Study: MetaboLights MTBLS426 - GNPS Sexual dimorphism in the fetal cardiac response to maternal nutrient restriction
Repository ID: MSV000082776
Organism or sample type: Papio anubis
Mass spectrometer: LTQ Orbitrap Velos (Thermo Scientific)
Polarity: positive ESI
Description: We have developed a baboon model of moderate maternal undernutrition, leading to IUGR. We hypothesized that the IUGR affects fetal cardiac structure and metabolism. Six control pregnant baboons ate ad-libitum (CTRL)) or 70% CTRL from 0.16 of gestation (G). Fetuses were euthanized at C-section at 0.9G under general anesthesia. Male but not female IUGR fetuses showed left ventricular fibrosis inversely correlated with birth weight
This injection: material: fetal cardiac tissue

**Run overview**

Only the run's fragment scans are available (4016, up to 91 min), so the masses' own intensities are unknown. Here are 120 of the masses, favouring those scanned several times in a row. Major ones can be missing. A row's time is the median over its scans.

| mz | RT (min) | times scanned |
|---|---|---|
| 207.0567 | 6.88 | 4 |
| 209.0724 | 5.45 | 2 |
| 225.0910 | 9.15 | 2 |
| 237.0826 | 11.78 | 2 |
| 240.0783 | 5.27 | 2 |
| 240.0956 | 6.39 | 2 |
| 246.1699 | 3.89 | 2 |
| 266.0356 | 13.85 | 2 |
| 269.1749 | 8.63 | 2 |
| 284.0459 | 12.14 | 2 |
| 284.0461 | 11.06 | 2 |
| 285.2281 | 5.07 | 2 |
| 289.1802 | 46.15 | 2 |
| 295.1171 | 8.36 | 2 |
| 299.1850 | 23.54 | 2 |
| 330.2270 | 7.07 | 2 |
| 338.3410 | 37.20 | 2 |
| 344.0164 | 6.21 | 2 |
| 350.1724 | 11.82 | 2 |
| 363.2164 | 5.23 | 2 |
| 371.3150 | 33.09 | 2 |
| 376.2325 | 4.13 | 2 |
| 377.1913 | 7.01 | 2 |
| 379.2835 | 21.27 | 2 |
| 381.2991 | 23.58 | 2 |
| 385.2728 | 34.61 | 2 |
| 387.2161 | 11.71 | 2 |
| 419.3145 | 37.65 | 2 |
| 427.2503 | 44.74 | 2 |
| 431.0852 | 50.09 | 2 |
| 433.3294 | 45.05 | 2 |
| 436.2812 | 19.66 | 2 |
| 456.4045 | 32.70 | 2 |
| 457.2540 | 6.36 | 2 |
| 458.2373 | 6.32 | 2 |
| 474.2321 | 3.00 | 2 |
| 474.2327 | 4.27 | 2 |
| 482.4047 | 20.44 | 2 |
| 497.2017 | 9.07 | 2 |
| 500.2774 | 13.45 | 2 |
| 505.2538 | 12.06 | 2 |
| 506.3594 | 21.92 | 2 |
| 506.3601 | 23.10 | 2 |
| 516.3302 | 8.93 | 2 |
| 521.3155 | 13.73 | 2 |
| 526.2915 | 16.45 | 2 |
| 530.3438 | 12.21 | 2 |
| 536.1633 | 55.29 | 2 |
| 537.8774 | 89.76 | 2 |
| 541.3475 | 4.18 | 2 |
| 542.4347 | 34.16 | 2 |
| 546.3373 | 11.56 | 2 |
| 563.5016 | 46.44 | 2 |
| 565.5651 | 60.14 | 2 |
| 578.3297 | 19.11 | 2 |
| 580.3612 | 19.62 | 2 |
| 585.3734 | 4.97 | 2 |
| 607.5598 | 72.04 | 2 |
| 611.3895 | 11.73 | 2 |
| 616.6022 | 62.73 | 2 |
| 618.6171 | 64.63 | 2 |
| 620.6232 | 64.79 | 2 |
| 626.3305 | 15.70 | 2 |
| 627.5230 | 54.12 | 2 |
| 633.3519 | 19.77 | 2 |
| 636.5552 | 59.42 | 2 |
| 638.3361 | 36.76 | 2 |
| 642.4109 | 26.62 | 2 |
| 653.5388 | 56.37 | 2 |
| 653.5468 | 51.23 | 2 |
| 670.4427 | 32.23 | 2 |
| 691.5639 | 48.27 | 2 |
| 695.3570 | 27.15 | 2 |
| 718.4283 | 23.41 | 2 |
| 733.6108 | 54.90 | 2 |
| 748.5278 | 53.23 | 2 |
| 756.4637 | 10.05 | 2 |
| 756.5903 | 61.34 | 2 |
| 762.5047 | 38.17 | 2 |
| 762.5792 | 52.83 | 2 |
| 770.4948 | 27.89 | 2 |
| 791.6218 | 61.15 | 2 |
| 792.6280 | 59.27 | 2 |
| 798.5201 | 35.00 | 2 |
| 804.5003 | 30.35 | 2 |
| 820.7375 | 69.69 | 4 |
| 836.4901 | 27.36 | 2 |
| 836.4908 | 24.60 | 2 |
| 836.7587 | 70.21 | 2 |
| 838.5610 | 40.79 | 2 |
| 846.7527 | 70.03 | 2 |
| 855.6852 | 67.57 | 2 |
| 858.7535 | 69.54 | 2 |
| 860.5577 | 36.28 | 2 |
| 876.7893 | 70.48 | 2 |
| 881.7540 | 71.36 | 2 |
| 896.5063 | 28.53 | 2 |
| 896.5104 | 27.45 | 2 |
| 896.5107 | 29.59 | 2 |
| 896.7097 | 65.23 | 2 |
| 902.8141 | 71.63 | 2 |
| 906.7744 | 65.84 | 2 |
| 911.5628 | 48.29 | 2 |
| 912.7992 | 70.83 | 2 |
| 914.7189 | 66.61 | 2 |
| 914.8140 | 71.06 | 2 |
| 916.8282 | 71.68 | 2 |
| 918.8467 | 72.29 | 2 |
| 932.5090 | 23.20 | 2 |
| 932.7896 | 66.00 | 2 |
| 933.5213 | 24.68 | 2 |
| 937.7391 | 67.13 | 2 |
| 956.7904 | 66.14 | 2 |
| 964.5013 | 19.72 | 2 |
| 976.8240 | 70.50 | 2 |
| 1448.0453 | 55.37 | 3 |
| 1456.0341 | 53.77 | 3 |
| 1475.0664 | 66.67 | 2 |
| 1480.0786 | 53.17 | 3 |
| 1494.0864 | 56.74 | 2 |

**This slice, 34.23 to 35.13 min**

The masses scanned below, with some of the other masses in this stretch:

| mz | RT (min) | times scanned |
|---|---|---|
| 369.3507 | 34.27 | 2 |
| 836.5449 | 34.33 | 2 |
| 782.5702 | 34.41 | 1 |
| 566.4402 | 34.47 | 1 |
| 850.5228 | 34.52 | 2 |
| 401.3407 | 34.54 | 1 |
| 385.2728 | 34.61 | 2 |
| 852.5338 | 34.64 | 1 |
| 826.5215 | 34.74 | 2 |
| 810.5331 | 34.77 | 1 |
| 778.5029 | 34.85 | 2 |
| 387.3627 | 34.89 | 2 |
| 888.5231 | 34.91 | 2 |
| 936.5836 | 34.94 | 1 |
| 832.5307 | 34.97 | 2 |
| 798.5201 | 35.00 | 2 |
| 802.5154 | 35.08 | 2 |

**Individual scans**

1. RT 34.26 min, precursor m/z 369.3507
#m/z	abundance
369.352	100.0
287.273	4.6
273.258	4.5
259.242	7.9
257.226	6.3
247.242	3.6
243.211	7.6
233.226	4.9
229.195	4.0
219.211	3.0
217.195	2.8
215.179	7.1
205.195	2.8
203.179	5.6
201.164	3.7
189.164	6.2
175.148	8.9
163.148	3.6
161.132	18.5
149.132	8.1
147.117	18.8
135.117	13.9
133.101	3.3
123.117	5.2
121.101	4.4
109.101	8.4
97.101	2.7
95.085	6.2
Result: The ion is C27H45+. Class: Steroids and steroid derivatives.
Peak formulas, by exact mass: 95.085 C7H11+; 97.101 C7H13+; 109.101 C8H13+; 121.101 C9H13+; 123.117 C9H15+; 133.101 C10H13+; 135.117 C10H15+; 147.117 C11H15+; 149.132 C11H17+; 161.132 C12H17+; 163.148 C12H19+; 175.148 C13H19+; 189.164 C14H21+; 201.164 C15H21+; 203.179 C15H23+; 205.195 C15H25+; 215.179 C16H23+; 217.195 C16H25+; 219.211 C16H27+; 229.195 C17H25+; 233.226 C17H29+; 243.211 C18H27+; 247.242 C18H31+; 257.226 C19H29+; 259.242 C19H31+; 273.258 C20H33+ (C7H12 lost); 287.273 C21H35+ (C6H10 lost); 369.352 C27H45+ precursor

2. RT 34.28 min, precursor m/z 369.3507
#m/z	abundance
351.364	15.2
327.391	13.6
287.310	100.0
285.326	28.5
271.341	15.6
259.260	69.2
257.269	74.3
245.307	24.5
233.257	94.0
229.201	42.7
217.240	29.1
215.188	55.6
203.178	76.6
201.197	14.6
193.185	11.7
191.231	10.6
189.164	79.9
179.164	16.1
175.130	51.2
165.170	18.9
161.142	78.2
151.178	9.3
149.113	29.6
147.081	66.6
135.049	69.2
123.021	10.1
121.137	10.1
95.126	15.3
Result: The ion is C27H45+. This scan alone may not settle the call. Some main peaks are unassigned, so the spectrum may be mixed.

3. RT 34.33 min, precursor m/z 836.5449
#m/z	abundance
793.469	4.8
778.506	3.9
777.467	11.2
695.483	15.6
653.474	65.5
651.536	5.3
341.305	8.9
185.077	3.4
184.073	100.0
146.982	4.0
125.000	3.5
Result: Tentatively CCCc1oc(CCCCCCCCC(=O)OCC(COP(=O)([O-])OCC[N+](C)(C)C)OC(=O)CCCC=CCC=CCC=CCC=CCCCCCO)c(C)c1C or a related isomer (C46H78NO10P, [M+H]+). Class: Glycerophospholipids.
Peak formulas, by exact mass: 184.073 C5H15NO4P+; 341.305 C21H41O3+; 777.467 C43H70O10P+ (C3H9N lost)

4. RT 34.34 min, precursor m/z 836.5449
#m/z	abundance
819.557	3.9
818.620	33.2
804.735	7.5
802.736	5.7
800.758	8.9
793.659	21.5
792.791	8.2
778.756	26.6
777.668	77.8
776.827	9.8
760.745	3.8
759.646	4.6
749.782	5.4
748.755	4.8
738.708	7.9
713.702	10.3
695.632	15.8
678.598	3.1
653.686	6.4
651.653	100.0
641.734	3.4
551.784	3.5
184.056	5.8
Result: The ion is C46H79NO10P+. This scan alone may not settle the call. Some main peaks are unassigned, so the spectrum may be mixed.

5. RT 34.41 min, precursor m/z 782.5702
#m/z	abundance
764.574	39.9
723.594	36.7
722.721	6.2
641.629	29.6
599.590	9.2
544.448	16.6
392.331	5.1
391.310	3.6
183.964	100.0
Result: Probably PC 36:4, C44H80NO8P, as [M+H]+. This scan alone may not settle the call.
Peak formulas, by exact mass: 183.964 C2H3NO7P+; 544.448 C31H63NO4P+

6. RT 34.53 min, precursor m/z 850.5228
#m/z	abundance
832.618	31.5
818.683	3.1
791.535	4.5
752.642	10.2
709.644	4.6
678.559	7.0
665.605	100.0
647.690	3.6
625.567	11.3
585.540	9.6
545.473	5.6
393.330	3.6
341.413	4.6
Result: Ion formula probably C46H77NO11P+. This scan alone may not settle the call. Some main peaks are unassigned, so the spectrum may be mixed.

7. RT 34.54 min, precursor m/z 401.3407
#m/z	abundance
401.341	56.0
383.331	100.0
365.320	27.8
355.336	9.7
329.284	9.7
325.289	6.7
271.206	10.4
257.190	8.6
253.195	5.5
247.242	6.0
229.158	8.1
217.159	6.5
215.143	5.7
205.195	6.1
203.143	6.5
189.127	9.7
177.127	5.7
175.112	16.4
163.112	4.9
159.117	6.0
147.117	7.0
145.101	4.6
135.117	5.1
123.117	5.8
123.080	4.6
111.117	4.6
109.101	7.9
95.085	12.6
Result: The ion is C27H45O2+. Class: Steroids and steroid derivatives.
Peak formulas, by exact mass: 95.085 C7H11+; 109.101 C8H13+; 111.117 C8H15+; 123.080 C8H11O+; 123.117 C9H15+; 135.117 C10H15+; 145.101 C11H13+; 147.117 C11H15+; 159.117 C12H15+; 163.112 C11H15O+; 175.112 C12H15O+; 177.127 C12H17O+; 189.127 C13H17O+; 203.143 C14H19O+; 205.195 C15H25+; 215.143 C15H19O+; 217.159 C15H21O+; 229.158 C16H21O+; 247.242 C18H31+; 257.190 C18H25O+; 271.206 C19H27O+; 325.289 C24H37+ (C3H8O2 lost); 329.284 C23H37O+ (C4H8O lost); 355.336 C26H43+ (CH2O2 lost); 365.320 C27H41+ (2 H2O lost); 383.331 C27H43O+ (H2O lost); 401.341 C27H45O2+ precursor

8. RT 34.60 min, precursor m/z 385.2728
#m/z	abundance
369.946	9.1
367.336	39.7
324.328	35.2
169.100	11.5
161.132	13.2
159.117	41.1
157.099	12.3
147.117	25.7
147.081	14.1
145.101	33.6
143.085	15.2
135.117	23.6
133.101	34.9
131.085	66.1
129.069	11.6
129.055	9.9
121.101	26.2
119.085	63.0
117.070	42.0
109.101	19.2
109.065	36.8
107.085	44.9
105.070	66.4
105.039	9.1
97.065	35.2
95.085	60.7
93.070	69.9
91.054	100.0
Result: The ion is C25H37O3+.
Peak formulas, by exact mass: 91.054 C7H7+; 93.070 C7H9+; 95.085 C7H11+; 97.065 C6H9O+; 105.070 C8H9+; 107.085 C8H11+; 109.065 C7H9O+; 109.101 C8H13+; 117.070 C9H9+; 119.085 C9H11+; 121.101 C9H13+; 129.055 C6H9O3+; 129.069 C10H9+; 131.085 C10H11+; 133.101 C10H13+; 135.117 C10H15+; 143.085 C11H11+; 145.101 C11H13+; 147.081 C10H11O+; 147.117 C11H15+; 159.117 C12H15+; 161.132 C12H17+; 169.100 C13H13+

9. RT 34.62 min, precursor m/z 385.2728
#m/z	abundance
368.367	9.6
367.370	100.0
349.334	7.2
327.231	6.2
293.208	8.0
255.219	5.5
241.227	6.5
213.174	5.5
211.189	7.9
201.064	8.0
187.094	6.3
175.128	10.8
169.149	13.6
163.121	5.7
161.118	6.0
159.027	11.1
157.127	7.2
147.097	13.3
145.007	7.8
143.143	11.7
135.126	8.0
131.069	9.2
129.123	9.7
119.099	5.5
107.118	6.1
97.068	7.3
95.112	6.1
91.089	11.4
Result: The ion is C25H37O3+. This scan alone may not settle the call. Some main peaks are unassigned, so the spectrum may be mixed.

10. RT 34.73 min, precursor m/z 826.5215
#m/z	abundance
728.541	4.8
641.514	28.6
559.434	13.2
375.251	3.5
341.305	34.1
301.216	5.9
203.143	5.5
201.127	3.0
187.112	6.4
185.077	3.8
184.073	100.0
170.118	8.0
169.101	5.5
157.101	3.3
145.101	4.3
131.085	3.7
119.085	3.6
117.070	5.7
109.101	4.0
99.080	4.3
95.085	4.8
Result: C44H77NO11P+; most likely C44H76NO11P as [M+H]+. No structure assigned. Class: Glycerophospholipids.
Peak formulas, by exact mass: 95.085 C7H11+; 99.080 C6H11O+; 117.070 C9H9+; 145.101 C11H13+; 169.101 C13H13+; 170.118 C9H16NO2+; 184.073 C5H15NO4P+; 187.112 C13H15O+; 203.143 C14H19O+; 301.216 C20H29O2+; 341.305 C21H41O3+; 559.434 C35H59O5+

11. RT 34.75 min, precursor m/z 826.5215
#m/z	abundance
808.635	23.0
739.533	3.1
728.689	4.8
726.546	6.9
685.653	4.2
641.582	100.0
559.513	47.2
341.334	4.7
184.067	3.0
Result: The ion is C44H77NO11P+. This scan alone may not settle the call.

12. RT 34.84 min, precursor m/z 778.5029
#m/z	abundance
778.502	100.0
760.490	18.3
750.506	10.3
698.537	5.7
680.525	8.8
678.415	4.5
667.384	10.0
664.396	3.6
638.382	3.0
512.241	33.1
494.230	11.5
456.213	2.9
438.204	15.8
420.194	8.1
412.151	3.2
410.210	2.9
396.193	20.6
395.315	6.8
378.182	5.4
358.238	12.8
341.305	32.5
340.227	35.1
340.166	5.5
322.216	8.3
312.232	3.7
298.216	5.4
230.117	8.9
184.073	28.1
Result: Ion formula probably C43H73NO9P+.
Peak formulas, by exact mass: 184.073 C5H15NO4P+; 230.117 C14H16NO2+; 312.232 C21H30NO+; 322.216 C22H28NO+; 340.166 C17H27NO4P+; 340.227 C22H30NO2+; 341.305 C21H41O3+; 358.238 C22H32NO3+; 378.182 C20H29NO4P+; 395.315 C24H43O4+; 412.151 C19H27NO7P+; 438.204 C22H33NO6P+; 456.213 C22H35NO7P+; 494.230 C25H37NO7P+; 512.241 C25H39NO8P+; 638.382 C34H57NO8P+; 664.396 C36H59NO8P+; 667.384 C35H58NO9P+•; 678.415 C37H61NO8P+; 680.525 C43H70NO5+ (H3PO4 lost); 698.537 C43H72NO6+ (HPO3 lost); 750.506 C42H73NO8P+ (CO lost); 760.490 C43H71NO8P+ (H2O lost); 778.502 C43H73NO9P+ precursor

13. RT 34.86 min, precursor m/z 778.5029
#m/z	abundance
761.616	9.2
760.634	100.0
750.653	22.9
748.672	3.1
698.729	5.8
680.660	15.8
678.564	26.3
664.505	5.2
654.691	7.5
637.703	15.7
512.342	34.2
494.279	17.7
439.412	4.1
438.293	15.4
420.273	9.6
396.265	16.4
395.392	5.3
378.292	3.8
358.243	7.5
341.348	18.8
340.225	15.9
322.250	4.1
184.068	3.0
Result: Ion formula probably C43H73NO9P+. This scan alone may not settle the call. Some main peaks are unassigned, so the spectrum may be mixed.

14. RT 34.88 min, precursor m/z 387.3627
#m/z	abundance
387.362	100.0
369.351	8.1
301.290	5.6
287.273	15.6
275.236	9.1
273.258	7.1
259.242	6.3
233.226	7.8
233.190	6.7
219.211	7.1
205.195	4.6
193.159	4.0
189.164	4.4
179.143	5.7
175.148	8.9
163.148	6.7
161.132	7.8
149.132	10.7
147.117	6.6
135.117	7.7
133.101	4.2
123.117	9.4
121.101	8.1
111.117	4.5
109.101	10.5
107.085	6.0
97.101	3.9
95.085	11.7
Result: C27H47O+; most likely C27H46O as [M+H]+. No structure assigned. Class: Steroids and steroid derivatives.
Peak formulas, by exact mass: 95.085 C7H11+; 97.101 C7H13+; 107.085 C8H11+; 109.101 C8H13+; 111.117 C8H15+; 121.101 C9H13+; 123.117 C9H15+; 133.101 C10H13+; 135.117 C10H15+; 147.117 C11H15+; 149.132 C11H17+; 161.132 C12H17+; 163.148 C12H19+; 175.148 C13H19+; 179.143 C12H19O+; 189.164 C14H21+; 193.159 C13H21O+; 205.195 C15H25+; 219.211 C16H27+; 233.190 C16H25O+; 233.226 C17H29+; 259.242 C19H31+; 273.258 C20H33+; 275.236 C19H31O+; 287.273 C21H35+; 301.290 C22H37+ (C5H10O lost); 369.351 C27H45+ (H2O lost); 387.362 C27H47O+ precursor
Structure candidates for C27H46O [M+H]+, most likely first: 0.11 CC(C)CCCC(C)C1CCC2C3CCC4CC(O)CCC4(C)C3=CCC12C; 0.89 none of these

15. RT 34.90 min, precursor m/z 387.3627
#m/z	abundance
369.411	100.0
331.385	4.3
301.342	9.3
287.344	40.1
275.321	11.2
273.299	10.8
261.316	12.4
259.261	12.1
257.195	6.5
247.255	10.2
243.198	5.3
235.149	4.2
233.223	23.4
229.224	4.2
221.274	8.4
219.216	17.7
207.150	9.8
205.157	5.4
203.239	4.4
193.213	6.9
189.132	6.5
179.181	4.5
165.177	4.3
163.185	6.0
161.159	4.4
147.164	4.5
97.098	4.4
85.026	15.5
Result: The ion is C27H47O+. This scan alone may not settle the call. Some main peaks are unassigned, so the spectrum may be mixed.

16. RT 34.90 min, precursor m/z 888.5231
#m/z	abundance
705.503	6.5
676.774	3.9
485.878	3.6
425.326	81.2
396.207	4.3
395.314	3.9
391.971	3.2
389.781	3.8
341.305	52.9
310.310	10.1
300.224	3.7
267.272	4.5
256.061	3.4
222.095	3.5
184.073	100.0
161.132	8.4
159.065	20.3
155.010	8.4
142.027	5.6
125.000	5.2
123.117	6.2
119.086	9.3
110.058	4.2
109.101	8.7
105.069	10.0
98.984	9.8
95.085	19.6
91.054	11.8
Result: Small ions: 161.132 C12H17+, 123.117 C9H15+, 119.086 C9H11+, 109.101 C8H13+, 105.069 C8H9+, 95.085 C7H11+, 91.054 C7H7+.

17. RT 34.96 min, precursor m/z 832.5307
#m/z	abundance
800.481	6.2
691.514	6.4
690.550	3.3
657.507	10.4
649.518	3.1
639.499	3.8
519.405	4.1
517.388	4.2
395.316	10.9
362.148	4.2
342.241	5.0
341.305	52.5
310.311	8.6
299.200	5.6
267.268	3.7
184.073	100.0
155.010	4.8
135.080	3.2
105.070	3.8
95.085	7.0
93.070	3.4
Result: Ion formula probably C43H79NO12P+.
Peak formulas, by exact mass: 95.085 C7H11+; 155.010 C3H8O5P+; 184.073 C5H15NO4P+; 299.200 C20H27O2+; 310.311 C20H40NO+; 341.305 C21H41O3+; 395.316 C24H43O4+; 517.388 C32H53O5+; 519.405 C32H55O5+; 691.514 C41H71O8+

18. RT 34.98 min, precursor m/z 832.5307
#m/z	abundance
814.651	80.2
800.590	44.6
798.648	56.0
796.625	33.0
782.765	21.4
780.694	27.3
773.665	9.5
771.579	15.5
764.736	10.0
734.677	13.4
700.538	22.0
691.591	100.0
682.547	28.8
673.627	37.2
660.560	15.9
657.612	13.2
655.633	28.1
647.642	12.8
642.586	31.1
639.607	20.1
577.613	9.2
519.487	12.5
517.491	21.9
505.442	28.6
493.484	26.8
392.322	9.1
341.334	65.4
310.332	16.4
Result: Ion formula probably C43H79NO12P+. This scan alone may not settle the call. Some main peaks are unassigned, so the spectrum may be mixed.

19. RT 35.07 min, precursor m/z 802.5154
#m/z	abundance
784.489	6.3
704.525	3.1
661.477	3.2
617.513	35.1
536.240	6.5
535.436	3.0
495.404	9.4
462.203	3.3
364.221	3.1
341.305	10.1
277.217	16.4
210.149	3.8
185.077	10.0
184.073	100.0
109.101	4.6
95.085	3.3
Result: Probably PS 36:3;O, C42H76NO11P, as [M+H]+.
Peak formulas, by exact mass: 109.101 C8H13+; 184.073 C5H15NO4P+; 277.217 C18H29O2+; 341.305 C21H41O3+; 495.404 C30H55O5+; 617.513 C39H69O5+

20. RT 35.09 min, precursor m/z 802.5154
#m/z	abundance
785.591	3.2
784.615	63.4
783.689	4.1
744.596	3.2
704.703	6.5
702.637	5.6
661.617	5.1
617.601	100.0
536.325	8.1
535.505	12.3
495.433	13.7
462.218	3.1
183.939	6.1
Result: The ion is C42H77NO11P+. This scan alone may not settle the call. Some main peaks are unassigned, so the spectrum may be mixed.

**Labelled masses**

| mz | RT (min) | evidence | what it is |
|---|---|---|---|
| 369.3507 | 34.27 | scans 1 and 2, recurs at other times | C27H45+ (perhaps background, or a peak's tail) |
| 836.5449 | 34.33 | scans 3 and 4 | tentatively CCCc1oc(CCCCCCCCC(=O)OCC(COP(=O)([O-])OCC[N+](C)(C)C)OC(=O)CCCC=CCC=CCC=CCC=CCCCCCO)c(C)c1C or an isomer, C46H78NO10P [M+H]+ |
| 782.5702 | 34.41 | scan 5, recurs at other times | likely PC 36:4, C44H80NO8P [M+H]+ (perhaps background, or a peak's tail) |
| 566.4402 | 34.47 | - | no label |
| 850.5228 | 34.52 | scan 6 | tentatively C46H77NO11P+ (the spectrum may be mixed) |
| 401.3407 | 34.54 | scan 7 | C27H45O2+ |
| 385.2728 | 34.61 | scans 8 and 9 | C25H37O3+ |
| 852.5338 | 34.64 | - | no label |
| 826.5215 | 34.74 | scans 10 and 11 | probably C44H76NO11P [M+H]+ |
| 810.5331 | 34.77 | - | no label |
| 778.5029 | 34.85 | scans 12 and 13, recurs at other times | tentatively C43H73NO9P+ (perhaps background, or a peak's tail) |
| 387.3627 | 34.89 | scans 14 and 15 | probably C27H46O [M+H]+ |
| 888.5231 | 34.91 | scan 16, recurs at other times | no label (perhaps background, or a peak's tail) |
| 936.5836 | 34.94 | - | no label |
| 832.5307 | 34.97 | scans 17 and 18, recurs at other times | tentatively C43H79NO12P+ (perhaps background, or a peak's tail) |
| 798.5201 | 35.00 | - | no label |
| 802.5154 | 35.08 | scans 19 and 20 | likely PS 36:3;O, C42H76NO11P [M+H]+ |